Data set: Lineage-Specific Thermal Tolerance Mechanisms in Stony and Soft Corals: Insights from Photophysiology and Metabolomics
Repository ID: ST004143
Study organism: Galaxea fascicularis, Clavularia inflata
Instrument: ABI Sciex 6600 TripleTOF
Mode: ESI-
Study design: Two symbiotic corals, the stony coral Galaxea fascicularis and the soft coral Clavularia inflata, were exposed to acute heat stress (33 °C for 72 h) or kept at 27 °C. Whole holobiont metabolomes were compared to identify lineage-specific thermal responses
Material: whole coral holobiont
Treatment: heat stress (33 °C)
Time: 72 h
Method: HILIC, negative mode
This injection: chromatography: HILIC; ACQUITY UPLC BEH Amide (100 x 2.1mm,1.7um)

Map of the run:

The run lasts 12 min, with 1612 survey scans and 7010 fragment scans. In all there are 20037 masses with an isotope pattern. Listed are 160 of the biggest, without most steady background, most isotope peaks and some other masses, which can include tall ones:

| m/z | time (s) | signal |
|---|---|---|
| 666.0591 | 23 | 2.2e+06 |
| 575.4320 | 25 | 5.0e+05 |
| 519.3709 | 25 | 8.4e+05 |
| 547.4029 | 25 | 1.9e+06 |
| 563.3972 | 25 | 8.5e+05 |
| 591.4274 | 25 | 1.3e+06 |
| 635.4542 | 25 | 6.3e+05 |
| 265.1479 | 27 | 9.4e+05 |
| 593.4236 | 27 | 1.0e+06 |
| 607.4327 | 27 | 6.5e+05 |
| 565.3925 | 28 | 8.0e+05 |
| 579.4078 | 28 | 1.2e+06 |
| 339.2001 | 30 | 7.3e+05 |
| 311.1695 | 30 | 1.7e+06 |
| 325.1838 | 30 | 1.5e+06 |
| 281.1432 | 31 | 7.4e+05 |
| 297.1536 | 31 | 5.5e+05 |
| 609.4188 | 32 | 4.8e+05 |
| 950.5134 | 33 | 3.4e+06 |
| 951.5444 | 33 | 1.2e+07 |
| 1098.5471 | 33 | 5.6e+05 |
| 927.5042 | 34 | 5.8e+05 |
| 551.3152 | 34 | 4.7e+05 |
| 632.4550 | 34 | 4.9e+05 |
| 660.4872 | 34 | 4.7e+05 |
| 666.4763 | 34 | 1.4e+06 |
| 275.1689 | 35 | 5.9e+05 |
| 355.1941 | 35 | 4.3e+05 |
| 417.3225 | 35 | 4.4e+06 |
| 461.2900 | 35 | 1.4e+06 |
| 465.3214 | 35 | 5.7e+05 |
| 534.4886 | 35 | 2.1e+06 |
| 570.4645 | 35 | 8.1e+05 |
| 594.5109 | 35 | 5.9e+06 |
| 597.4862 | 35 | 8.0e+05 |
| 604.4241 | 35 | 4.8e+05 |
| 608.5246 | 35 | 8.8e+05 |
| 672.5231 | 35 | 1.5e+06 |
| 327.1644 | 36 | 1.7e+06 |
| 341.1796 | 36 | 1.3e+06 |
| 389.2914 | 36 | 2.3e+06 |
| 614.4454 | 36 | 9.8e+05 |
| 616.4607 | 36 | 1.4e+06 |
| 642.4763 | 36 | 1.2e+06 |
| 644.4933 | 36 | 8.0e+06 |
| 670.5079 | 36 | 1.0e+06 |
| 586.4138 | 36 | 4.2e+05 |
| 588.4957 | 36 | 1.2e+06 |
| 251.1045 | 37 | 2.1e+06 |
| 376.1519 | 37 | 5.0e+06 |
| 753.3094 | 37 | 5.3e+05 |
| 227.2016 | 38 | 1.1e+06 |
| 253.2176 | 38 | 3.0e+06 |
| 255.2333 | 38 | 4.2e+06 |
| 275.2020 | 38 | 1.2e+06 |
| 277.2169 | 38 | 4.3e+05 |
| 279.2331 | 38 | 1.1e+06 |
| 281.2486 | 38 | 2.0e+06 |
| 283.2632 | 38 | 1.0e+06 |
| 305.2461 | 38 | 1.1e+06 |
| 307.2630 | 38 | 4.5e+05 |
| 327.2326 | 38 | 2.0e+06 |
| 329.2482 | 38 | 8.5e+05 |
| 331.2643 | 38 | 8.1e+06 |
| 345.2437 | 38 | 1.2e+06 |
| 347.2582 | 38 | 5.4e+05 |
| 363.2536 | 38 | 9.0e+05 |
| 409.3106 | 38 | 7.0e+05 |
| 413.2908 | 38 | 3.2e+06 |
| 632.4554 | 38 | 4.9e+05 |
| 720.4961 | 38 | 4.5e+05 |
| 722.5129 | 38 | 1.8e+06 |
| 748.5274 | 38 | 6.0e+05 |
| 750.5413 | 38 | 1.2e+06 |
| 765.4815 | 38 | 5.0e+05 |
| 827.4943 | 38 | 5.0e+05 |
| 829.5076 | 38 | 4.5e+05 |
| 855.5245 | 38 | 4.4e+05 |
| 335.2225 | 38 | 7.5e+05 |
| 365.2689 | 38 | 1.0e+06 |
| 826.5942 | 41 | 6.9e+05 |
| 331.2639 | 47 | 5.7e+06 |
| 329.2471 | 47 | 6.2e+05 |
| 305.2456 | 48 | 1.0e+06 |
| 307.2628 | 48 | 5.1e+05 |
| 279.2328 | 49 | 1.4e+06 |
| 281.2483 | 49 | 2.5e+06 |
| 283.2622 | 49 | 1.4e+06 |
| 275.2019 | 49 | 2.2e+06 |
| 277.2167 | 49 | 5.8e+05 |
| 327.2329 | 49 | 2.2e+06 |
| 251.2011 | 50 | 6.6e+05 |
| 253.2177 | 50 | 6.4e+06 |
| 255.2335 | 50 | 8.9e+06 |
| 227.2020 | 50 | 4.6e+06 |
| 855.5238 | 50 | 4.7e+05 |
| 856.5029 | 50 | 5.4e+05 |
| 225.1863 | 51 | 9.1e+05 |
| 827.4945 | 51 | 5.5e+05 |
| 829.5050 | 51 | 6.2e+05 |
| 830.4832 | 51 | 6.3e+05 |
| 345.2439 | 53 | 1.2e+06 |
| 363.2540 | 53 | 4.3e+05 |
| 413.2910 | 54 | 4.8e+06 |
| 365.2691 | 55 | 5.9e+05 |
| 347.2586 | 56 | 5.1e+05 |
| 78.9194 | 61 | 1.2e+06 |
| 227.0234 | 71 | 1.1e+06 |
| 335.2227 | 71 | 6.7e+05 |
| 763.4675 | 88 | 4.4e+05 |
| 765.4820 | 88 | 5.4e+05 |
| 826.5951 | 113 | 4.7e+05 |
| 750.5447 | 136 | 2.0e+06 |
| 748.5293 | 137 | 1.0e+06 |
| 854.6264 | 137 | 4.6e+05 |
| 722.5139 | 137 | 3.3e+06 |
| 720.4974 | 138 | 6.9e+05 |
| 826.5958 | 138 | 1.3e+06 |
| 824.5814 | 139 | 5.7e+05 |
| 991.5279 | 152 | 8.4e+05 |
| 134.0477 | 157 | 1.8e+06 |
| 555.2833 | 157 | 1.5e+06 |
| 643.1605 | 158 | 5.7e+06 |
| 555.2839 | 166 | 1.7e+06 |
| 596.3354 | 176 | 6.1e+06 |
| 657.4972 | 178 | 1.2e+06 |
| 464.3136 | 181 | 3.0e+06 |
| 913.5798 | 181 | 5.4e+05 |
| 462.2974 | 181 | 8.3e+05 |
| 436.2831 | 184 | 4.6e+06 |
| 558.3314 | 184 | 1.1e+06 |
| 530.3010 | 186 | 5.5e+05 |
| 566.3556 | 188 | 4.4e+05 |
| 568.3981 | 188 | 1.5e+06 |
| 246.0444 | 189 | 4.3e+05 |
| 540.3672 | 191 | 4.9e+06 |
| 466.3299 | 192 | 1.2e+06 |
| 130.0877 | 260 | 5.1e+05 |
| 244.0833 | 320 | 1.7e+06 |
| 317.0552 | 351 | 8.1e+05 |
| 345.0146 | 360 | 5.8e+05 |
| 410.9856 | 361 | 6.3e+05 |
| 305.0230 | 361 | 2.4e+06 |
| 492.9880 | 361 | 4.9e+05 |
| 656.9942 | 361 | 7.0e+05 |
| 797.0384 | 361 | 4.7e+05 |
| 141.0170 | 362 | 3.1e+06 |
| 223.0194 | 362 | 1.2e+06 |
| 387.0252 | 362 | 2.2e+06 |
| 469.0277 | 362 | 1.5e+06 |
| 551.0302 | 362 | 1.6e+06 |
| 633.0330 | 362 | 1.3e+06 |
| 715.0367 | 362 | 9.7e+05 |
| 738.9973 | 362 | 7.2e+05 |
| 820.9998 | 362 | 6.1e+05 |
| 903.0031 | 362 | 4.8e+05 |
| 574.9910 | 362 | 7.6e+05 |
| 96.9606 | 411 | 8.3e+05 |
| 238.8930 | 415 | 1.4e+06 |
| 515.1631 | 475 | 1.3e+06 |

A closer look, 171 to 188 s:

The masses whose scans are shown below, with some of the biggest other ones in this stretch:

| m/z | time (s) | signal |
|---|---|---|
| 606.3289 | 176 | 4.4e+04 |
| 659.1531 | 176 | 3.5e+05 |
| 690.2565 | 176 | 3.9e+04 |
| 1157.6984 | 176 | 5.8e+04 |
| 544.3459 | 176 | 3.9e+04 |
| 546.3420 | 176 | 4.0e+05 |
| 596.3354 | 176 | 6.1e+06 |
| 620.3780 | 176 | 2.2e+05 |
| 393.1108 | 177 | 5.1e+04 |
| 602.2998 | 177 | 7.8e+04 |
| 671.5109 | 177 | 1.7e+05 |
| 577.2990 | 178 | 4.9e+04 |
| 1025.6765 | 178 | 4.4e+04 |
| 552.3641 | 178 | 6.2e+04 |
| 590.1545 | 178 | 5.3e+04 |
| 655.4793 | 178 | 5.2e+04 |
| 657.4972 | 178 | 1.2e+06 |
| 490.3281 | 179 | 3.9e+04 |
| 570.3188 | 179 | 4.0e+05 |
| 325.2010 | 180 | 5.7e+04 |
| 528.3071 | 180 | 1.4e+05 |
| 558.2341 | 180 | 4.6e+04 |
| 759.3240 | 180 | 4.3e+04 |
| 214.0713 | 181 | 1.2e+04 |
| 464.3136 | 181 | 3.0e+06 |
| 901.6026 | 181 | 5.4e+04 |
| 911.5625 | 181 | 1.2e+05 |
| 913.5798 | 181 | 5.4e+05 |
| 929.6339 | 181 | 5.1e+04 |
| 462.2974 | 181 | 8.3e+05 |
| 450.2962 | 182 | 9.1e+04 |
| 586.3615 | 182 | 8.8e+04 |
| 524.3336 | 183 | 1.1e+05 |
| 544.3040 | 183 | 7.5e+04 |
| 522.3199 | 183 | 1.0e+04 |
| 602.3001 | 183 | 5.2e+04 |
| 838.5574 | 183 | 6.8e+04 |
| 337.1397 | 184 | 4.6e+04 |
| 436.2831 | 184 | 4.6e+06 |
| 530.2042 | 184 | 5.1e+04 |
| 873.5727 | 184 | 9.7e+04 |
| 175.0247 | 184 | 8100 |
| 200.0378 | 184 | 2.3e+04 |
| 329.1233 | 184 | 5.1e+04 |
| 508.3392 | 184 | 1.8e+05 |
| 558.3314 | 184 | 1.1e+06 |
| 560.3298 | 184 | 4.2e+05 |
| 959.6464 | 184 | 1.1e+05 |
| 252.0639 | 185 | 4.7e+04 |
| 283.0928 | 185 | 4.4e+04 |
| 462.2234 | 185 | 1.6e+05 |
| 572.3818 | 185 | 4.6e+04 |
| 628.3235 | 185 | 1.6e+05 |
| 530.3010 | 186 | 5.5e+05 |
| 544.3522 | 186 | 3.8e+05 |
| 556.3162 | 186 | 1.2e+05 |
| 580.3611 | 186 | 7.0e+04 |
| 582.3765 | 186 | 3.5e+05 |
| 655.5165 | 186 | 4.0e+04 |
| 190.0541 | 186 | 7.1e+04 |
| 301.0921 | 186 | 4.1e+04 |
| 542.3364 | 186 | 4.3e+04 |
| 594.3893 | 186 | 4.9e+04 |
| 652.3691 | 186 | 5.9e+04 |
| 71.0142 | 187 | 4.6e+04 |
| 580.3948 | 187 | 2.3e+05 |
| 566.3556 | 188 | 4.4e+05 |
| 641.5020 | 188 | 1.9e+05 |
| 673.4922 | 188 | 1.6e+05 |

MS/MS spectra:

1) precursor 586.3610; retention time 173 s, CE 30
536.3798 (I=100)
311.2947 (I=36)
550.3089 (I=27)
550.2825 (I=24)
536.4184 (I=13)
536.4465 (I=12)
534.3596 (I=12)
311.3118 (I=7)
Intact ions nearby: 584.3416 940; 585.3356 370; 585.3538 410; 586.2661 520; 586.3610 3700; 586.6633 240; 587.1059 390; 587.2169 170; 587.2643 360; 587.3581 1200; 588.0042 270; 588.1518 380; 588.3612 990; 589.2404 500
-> Best ion formula, uncertain: C28H58ClNO7P-. This scan alone may not settle the call.

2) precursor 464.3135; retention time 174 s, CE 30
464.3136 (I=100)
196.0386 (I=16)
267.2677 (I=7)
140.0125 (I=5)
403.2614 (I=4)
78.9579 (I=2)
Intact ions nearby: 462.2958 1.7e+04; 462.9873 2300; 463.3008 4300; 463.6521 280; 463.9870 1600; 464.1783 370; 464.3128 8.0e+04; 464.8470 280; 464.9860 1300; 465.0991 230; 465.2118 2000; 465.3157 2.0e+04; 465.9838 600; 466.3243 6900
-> The ion is C23H47NO6P-. (p = 1.00). Class: Glycerophospholipids. Possibly formed in the source.
Peaks:
464.3136 precursor
403.2614 C21H40O5P- (C2H7NO lost)
267.2677 C18H35O- (C5H12NO5P lost)
196.0386 C5H11NO5P-
140.0125 C2H7NO4P-
78.9579 O3P-

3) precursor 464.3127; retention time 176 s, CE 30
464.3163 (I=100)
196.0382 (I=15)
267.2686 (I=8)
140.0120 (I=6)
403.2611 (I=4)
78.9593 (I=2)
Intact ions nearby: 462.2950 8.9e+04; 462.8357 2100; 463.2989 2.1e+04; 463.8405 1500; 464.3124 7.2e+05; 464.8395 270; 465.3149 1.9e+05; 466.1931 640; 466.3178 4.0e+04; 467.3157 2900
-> The ion is C23H47NO6P-. (p = 1.00). Class: Glycerophospholipids. Possibly formed in the source.
Peaks:
464.3163 precursor
403.2611 C21H40O5P- (C2H7NO lost)
267.2686 C18H35O- (C5H12NO5P lost)
196.0382 C5H11NO5P-
140.0120 C2H7NO4P-
78.9593 O3P-

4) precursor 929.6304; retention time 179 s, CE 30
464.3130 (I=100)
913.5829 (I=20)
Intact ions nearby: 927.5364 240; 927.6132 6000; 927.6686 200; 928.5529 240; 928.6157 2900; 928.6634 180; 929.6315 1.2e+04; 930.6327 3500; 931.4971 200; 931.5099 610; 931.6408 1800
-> The ion is C46H95N2O12P2-. Another ion of the same compound would help confirm this. (p = 0.98).
Peaks:
464.3130 C23H47NO6P-

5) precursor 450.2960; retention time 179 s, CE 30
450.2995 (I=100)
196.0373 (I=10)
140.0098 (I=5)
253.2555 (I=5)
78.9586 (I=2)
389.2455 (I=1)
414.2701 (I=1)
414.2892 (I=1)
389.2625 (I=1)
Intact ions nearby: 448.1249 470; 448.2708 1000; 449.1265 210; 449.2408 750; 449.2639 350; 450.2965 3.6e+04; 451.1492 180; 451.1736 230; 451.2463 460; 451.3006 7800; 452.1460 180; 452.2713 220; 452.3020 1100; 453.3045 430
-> C22H45NO6P-; most likely C22H46NO6P as [M-H]-. No structure assigned. (p = 0.99). Class: Glycerophospholipids.
Peaks:
450.2995 precursor
389.2455 C20H38O5P- (C2H7NO lost)
253.2555 C17H33O- (C5H12NO5P lost)
196.0373 C5H11NO5P-
78.9586 O3P-

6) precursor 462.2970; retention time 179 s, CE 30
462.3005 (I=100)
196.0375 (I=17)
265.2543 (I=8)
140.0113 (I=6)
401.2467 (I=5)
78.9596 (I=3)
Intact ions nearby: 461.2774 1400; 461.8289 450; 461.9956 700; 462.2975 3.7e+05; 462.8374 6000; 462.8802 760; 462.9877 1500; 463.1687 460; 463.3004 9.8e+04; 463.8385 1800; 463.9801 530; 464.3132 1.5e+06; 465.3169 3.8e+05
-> The ion is C23H45NO6P-. (p = 0.99).
Peaks:
462.3005 precursor
401.2467 C21H38O5P- (C2H7NO lost)
265.2543 C18H33O- (C5H12NO5P lost)
196.0375 C5H11NO5P-
140.0113 C2H7NO4P-
78.9596 O3P-

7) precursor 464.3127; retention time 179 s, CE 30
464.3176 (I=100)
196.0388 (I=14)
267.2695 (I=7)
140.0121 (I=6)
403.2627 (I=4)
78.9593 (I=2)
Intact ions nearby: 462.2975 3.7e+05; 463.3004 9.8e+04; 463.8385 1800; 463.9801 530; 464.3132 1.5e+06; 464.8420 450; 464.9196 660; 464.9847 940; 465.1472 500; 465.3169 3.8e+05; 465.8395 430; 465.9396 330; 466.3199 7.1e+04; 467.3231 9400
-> The ion is C23H47NO6P-. Possibly formed in the source. (p = 1.00).
Peaks:
464.3176 precursor
403.2627 C21H40O5P- (C2H7NO lost)
267.2695 C18H35O- (C5H12NO5P lost)
196.0388 C5H11NO5P-
140.0121 C2H7NO4P-
78.9593 O3P-

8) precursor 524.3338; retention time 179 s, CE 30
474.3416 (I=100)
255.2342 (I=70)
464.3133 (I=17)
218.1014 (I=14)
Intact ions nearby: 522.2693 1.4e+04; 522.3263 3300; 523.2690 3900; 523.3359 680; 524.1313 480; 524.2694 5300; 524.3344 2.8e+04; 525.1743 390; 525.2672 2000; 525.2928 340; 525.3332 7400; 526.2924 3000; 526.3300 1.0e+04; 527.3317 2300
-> The ion is C25H51NO8P-. Another ion of the same compound would help confirm this.

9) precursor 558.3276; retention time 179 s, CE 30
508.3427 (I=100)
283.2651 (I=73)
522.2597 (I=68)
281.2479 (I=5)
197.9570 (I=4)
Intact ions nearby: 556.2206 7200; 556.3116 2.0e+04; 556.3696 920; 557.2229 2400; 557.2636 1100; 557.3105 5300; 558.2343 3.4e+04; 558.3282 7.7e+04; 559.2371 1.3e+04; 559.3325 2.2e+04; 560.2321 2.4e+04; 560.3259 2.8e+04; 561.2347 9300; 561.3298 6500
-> Best ion formula, uncertain: C26H54ClNO7P-.

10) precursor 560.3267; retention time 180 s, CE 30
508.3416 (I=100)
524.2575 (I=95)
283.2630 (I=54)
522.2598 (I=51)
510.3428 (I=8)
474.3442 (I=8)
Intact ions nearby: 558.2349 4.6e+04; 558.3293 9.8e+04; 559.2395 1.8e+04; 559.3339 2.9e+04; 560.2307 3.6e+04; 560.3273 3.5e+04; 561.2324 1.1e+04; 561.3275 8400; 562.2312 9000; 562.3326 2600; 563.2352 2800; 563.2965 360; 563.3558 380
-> Best ion formula, uncertain: C26H54ClNO7P-. What was isolated is the M+2 isotope of that ion. The spectrum may be mixed.

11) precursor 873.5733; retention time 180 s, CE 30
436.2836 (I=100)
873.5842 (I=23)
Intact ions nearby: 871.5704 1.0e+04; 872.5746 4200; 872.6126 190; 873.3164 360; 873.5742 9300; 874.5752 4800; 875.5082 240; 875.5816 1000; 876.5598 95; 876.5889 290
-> The ion is C42H87N2O12P2-. Another ion of the same compound would help confirm this. (p = 0.98)

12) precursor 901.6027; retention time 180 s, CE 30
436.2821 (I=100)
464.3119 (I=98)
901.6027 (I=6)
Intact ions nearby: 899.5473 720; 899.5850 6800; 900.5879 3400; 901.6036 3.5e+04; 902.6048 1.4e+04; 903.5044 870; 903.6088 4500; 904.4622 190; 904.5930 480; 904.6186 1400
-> The ion is C44H91N2O12P2-. (p = 0.98). Class: Glycerophospholipids. Another ion of the same compound would help confirm this.
Peaks:
901.6027 precursor
436.2821 C21H43NO6P-

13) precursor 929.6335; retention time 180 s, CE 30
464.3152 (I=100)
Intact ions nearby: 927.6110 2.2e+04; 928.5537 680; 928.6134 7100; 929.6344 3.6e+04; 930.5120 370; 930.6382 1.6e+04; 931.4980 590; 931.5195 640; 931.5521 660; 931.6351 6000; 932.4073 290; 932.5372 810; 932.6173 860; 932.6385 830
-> A weak lead: LPE O-18:1, C23H48NO6P, [2M-H]-. Another ion of the same compound would help confirm this. (p = 0.58)

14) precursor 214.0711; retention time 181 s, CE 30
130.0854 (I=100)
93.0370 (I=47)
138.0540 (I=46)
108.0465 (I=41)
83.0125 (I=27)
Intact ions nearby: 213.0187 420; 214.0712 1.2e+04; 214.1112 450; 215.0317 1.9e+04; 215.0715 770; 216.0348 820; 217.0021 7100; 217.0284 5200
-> Best ion formula, uncertain: C9H12NO5-. Another ion of the same compound would help confirm this. Some main peaks are unassigned, so the spectrum may be mixed.

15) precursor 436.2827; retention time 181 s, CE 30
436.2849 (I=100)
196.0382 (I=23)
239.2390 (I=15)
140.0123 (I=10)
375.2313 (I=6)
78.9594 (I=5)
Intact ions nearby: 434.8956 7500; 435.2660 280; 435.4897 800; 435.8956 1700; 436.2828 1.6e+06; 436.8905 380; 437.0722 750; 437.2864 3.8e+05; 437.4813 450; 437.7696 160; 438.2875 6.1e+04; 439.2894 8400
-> The ion is C21H43NO6P-. (p = 1.00).
Peaks:
436.2849 precursor
375.2313 C19H36O5P- (C2H7NO lost)
239.2390 C16H31O- (C5H12NO5P lost)
196.0382 C5H11NO5P-
140.0123 C2H7NO4P-
78.9594 O3P-

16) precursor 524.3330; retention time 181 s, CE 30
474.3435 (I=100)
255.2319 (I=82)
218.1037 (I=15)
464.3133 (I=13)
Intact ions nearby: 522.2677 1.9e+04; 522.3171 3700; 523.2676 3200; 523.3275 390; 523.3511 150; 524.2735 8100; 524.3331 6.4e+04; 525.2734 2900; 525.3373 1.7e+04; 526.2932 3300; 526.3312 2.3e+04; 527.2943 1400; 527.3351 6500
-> The ion is C25H51NO8P-. Another ion of the same compound would help confirm this. (p = 0.97).
Peaks:
464.3133 C23H47NO6P- (C2H4O2 lost)
255.2319 C16H31O2-
218.1037 C9H16NO5-

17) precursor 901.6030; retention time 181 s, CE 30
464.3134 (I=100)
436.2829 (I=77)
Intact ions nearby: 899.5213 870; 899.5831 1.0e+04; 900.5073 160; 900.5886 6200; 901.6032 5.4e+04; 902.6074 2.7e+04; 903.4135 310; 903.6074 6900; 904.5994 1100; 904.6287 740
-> The ion is C44H91N2O12P2-. Another ion of the same compound would help confirm this. (p = 0.97)

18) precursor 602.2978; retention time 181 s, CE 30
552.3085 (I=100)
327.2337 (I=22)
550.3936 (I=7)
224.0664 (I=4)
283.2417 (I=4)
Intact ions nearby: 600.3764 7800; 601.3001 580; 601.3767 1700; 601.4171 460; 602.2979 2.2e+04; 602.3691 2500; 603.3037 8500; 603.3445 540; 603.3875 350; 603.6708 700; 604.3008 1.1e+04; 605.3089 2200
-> A weak lead: LPC 22:6, C30H50NO7P, [M+Cl]-. (p = 0.55).
Peaks:
327.2337 C22H31O2-
283.2417 C21H31-

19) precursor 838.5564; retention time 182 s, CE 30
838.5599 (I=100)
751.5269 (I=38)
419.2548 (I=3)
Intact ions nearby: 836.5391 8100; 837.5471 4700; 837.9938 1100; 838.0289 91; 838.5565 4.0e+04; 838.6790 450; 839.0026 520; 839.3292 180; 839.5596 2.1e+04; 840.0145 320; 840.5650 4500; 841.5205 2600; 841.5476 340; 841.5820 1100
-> [M-H]- of PS 40:4, C46H82NO10P. (p = 0.99).
Peaks:
838.5599 precursor
751.5269 C43H76O8P- (C3H5NO2 lost)
419.2548 C21H40O6P-

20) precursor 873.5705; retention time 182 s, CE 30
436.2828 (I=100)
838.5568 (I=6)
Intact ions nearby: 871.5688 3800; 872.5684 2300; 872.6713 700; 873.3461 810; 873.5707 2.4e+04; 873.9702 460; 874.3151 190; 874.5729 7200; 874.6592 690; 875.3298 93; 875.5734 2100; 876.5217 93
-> The ion is C42H87N2O12P2-. Another ion of the same compound would help confirm this. (p = 0.98)

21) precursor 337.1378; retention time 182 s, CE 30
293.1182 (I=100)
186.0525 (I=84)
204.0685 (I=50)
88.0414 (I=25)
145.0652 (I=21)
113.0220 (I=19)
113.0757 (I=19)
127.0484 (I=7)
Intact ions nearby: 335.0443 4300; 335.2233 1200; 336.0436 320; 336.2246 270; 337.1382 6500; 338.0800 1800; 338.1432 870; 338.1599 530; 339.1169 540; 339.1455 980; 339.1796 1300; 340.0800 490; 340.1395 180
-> C16H21N2O6-; most likely C16H22N2O6 as [M-H]-. No structure assigned. (p = 0.96).
Ranked candidates for C16H22N2O6 [M-H]-:
0.19 CC(NC(=O)C(NC(=O)C(O)Cc1ccccc1)C(C)O)C(=O)O (in silico)
0.81 none of these
Peaks:
204.0685 C14H8N2-•
186.0525 C8H10O5-•
145.0652 C10H9O- (C6H12N2O5 lost)
88.0414 C3H6NO2-

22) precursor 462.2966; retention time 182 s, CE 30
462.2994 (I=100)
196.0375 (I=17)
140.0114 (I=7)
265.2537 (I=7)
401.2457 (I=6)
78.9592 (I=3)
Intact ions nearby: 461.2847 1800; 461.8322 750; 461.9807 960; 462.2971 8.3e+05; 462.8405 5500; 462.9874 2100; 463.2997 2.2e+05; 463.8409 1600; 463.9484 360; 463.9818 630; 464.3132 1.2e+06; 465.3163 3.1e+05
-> The ion is C23H45NO6P-. (p = 0.99). Class: Glycerophospholipids.
Peaks:
462.2994 precursor
401.2457 C21H38O5P- (C2H7NO lost)
265.2537 C18H33O- (C5H12NO5P lost)
196.0375 C5H11NO5P-
140.0114 C2H7NO4P-
78.9592 O3P-

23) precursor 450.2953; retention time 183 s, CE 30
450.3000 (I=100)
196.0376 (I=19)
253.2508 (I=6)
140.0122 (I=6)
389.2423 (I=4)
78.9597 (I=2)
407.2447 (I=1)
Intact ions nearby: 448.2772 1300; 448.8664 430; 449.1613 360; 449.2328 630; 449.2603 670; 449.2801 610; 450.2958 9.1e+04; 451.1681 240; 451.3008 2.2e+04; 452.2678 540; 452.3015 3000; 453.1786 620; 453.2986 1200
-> The ion is C22H45NO6P-. (p = 1.00).
Peaks:
450.3000 precursor
196.0376 C5H11NO5P-
140.0122 C2H7NO4P-
78.9597 O3P-

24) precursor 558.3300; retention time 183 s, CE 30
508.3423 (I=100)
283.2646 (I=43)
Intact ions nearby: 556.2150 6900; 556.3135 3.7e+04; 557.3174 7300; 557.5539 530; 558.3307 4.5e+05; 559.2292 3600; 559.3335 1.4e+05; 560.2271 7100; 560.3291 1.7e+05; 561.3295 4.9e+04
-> The ion is C26H54ClNO7P-.

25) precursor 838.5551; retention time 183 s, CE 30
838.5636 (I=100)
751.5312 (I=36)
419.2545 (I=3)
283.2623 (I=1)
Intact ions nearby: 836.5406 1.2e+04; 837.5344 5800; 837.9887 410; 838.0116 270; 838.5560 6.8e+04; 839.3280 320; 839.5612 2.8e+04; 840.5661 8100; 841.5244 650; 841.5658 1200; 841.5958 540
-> [M-H]- of PS 40:4, C46H82NO10P. (p = 0.98).
Peaks:
838.5636 precursor
419.2545 C21H40O6P-
283.2623 C18H35O2-

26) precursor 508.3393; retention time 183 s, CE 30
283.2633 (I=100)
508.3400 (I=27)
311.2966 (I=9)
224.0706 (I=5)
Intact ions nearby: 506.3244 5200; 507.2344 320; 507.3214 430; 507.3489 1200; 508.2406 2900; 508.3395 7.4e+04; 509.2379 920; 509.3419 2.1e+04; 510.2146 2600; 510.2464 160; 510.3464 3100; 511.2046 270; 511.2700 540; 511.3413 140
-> C25H51NO7P-; most likely C25H52NO7P as [M-H]-. No structure assigned. (p = 0.97).
Ranked candidates for C25H52NO7P [M-H]-:
0.47 CCCCCCCCCCCCCCCCCC(=O)OCC(O)COP(=O)(O)OCCN(C)C
0.53 none of these
Peaks:
508.3400 precursor
311.2966 C20H39O2- (C5H12NO5P lost)
283.2633 C18H35O2-

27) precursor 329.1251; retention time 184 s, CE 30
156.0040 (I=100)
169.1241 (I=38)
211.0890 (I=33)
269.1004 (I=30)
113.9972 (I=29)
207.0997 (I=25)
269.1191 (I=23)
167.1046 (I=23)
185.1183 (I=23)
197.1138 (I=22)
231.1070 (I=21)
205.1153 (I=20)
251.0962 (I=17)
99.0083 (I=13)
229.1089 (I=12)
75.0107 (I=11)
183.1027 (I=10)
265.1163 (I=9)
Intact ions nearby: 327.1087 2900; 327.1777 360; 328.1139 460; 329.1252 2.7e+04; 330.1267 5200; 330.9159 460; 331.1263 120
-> By mass alone: 169.1241 C10H17O2-, 99.0083 C4H3O3-. No confident formula. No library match.

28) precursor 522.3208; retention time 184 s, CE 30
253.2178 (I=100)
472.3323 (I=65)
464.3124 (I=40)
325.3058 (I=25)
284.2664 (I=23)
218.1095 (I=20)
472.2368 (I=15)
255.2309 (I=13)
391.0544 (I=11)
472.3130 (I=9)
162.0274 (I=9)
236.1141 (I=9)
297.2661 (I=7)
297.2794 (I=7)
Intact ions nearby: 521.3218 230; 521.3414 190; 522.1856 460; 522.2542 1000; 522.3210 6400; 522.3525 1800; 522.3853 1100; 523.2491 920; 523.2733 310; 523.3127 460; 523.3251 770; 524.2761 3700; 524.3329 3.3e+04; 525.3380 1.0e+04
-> A weak lead: LPE O-18:2, C23H46NO6P, [M+CH3COO]-. Another ion of the same compound would help confirm this. (p = 0.63).
Peaks:
464.3124 C23H47NO6P- (C2H2O2 lost)
297.2794 C19H37O2-
253.2178 C16H29O2-

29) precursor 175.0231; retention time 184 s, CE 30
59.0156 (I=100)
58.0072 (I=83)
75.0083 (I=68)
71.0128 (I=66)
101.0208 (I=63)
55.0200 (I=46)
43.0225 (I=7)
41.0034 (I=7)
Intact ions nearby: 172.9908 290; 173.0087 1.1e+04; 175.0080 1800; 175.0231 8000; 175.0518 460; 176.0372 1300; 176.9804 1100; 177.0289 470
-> By mass alone: 75.0083 C2H3O3-, 71.0128 C3H3O2-, 41.0034 C2HO-. No confident formula. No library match.

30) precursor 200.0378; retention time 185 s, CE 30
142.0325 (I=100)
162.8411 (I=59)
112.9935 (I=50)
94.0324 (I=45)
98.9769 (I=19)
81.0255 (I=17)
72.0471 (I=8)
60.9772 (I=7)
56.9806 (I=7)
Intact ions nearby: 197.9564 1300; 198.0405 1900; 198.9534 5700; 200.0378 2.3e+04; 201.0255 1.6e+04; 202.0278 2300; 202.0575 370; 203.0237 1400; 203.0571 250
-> The ion is C8H10NO3S-. Another ion of the same compound would help confirm this. (p = 0.93).
Peaks:
142.0325 C6H8NOS- (C2H2O2 lost)
112.9935 C4H3NOS-•
56.9806 C2HS- (C6H9NO3 lost)

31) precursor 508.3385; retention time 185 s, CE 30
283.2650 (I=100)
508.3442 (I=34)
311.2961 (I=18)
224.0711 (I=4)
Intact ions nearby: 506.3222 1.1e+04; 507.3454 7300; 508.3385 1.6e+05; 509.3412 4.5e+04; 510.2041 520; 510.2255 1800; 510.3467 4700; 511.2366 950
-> Lipid: LPE 20:0 (C25H52NO7P, [M-H]-).
Peaks:
508.3442 precursor
311.2961 C20H39O2- (C5H12NO5P lost)
283.2650 C18H35O2-

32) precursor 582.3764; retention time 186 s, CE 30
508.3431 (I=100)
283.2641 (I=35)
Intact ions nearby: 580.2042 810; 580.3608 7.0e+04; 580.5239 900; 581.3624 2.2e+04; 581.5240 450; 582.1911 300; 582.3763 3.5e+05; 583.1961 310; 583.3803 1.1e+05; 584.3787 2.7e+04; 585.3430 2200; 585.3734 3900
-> Probably LPC 18:0, C26H54NO7P, as [M+CH3COO]-. (p = 0.80).
Peaks:
508.3431 C25H51NO7P- (C3H6O2 lost)
283.2641 C18H35O2-

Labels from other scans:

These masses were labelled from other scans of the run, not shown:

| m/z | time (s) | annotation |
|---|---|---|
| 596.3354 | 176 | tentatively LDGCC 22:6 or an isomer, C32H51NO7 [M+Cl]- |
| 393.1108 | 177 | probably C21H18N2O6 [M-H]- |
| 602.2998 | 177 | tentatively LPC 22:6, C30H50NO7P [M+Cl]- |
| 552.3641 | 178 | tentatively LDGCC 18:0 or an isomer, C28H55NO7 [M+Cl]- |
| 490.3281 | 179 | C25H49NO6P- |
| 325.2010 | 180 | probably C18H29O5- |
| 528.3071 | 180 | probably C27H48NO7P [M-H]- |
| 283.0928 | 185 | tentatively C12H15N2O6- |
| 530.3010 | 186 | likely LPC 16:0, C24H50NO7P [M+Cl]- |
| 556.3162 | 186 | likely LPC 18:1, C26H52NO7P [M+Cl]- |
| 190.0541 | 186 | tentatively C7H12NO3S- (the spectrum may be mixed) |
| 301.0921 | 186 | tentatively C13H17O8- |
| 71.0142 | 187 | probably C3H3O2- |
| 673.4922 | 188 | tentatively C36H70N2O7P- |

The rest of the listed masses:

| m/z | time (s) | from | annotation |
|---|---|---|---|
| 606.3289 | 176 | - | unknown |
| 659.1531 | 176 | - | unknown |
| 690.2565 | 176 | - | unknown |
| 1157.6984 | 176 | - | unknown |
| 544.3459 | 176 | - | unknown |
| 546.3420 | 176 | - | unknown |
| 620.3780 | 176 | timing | probably [M+CH3COO]- of the molecule that gives 596.3354 (tentatively LDGCC 22:6 or an isomer) |
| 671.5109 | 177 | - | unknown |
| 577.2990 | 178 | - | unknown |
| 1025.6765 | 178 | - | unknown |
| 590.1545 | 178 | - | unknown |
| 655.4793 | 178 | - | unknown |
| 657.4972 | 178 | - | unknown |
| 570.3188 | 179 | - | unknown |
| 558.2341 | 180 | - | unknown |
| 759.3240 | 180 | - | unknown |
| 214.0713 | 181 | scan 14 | tentatively C9H12NO5- (the spectrum may be mixed) |
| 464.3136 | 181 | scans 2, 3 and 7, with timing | probably [M-H]- of the molecule that gives 929.6339 (tentatively LPE O-18:1) |
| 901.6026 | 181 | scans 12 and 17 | probably C44H91N2O12P2- |
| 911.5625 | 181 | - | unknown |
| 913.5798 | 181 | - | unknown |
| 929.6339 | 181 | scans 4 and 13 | tentatively LPE O-18:1, C23H48NO6P [2M-H]- |
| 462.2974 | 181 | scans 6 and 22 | C23H45NO6P- |
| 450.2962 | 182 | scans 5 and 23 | probably C22H46NO6P [M-H]- |
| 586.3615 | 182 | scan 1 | tentatively C28H58ClNO7P- |
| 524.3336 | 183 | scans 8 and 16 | probably C25H51NO8P- |
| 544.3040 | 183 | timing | probably [M-H+CH3COONa]- of the molecule that gives 522.3199 (tentatively LPE O-18:2) |
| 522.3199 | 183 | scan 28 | tentatively LPE O-18:2, C23H46NO6P [M+CH3COO]- |
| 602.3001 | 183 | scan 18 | tentatively LPC 22:6, C30H50NO7P [M+Cl]- |
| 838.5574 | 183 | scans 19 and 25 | PS 40:4, C46H82NO10P [M-H]- |
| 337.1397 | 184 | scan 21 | probably C16H22N2O6 [M-H]- |
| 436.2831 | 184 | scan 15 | C21H43NO6P- |
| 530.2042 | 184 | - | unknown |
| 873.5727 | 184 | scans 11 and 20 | probably C42H87N2O12P2- |
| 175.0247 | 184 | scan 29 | unknown |
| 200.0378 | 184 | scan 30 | probably C8H10NO3S- |
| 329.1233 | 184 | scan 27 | unknown |
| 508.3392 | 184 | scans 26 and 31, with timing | LPE 20:0, C25H52NO7P [M-H]-, though it may just be an in-source fragment of the molecule that gives 582.3765 (likely LPC 18:0) |
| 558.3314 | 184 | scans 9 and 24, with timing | probably [M+Cl]- of the molecule that gives 582.3765 (likely LPC 18:0) |
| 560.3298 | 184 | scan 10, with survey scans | probably an isotope peak of 558.3314 |
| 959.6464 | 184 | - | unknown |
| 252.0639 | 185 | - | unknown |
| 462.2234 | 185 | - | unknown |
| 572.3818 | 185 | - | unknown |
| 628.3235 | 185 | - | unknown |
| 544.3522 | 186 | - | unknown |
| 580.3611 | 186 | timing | probably [M+CH3COO]- of the molecule that gives 556.3162 (likely LPC 18:1) |
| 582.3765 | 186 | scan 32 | likely LPC 18:0, C26H54NO7P [M+CH3COO]- |
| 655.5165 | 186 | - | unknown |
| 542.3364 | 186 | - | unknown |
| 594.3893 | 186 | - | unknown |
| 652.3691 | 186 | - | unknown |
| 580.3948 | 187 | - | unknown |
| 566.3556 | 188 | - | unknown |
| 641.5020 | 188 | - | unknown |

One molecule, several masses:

- At 176 s, 2 masses probably come from one molecule, tentatively LDGCC 22:6 or an isomer (C32H51NO7): 596.3354 [M+Cl]- and 620.3780 [M+CH3COO]-.
- At 181 s, 2 masses probably come from one molecule, tentatively LPE O-18:1 (C23H48NO6P): 929.6339 [2M-H]- and 464.3136 [M-H]-.
- At 183 s, 2 masses probably come from one molecule, tentatively LPE O-18:2 (C23H46NO6P): 522.3199 [M+CH3COO]- and 544.3040 [M-H+CH3COONa]-.
- At 186 s, 2 masses probably come from one molecule, likely LPC 18:0 (C26H54NO7P): 582.3765 [M+CH3COO]- and 558.3314 [M+Cl]-.
- At 186 s, 2 masses probably come from one molecule, likely LPC 18:1 (C26H52NO7P): 556.3162 [M+Cl]- and 580.3611 [M+CH3COO]-.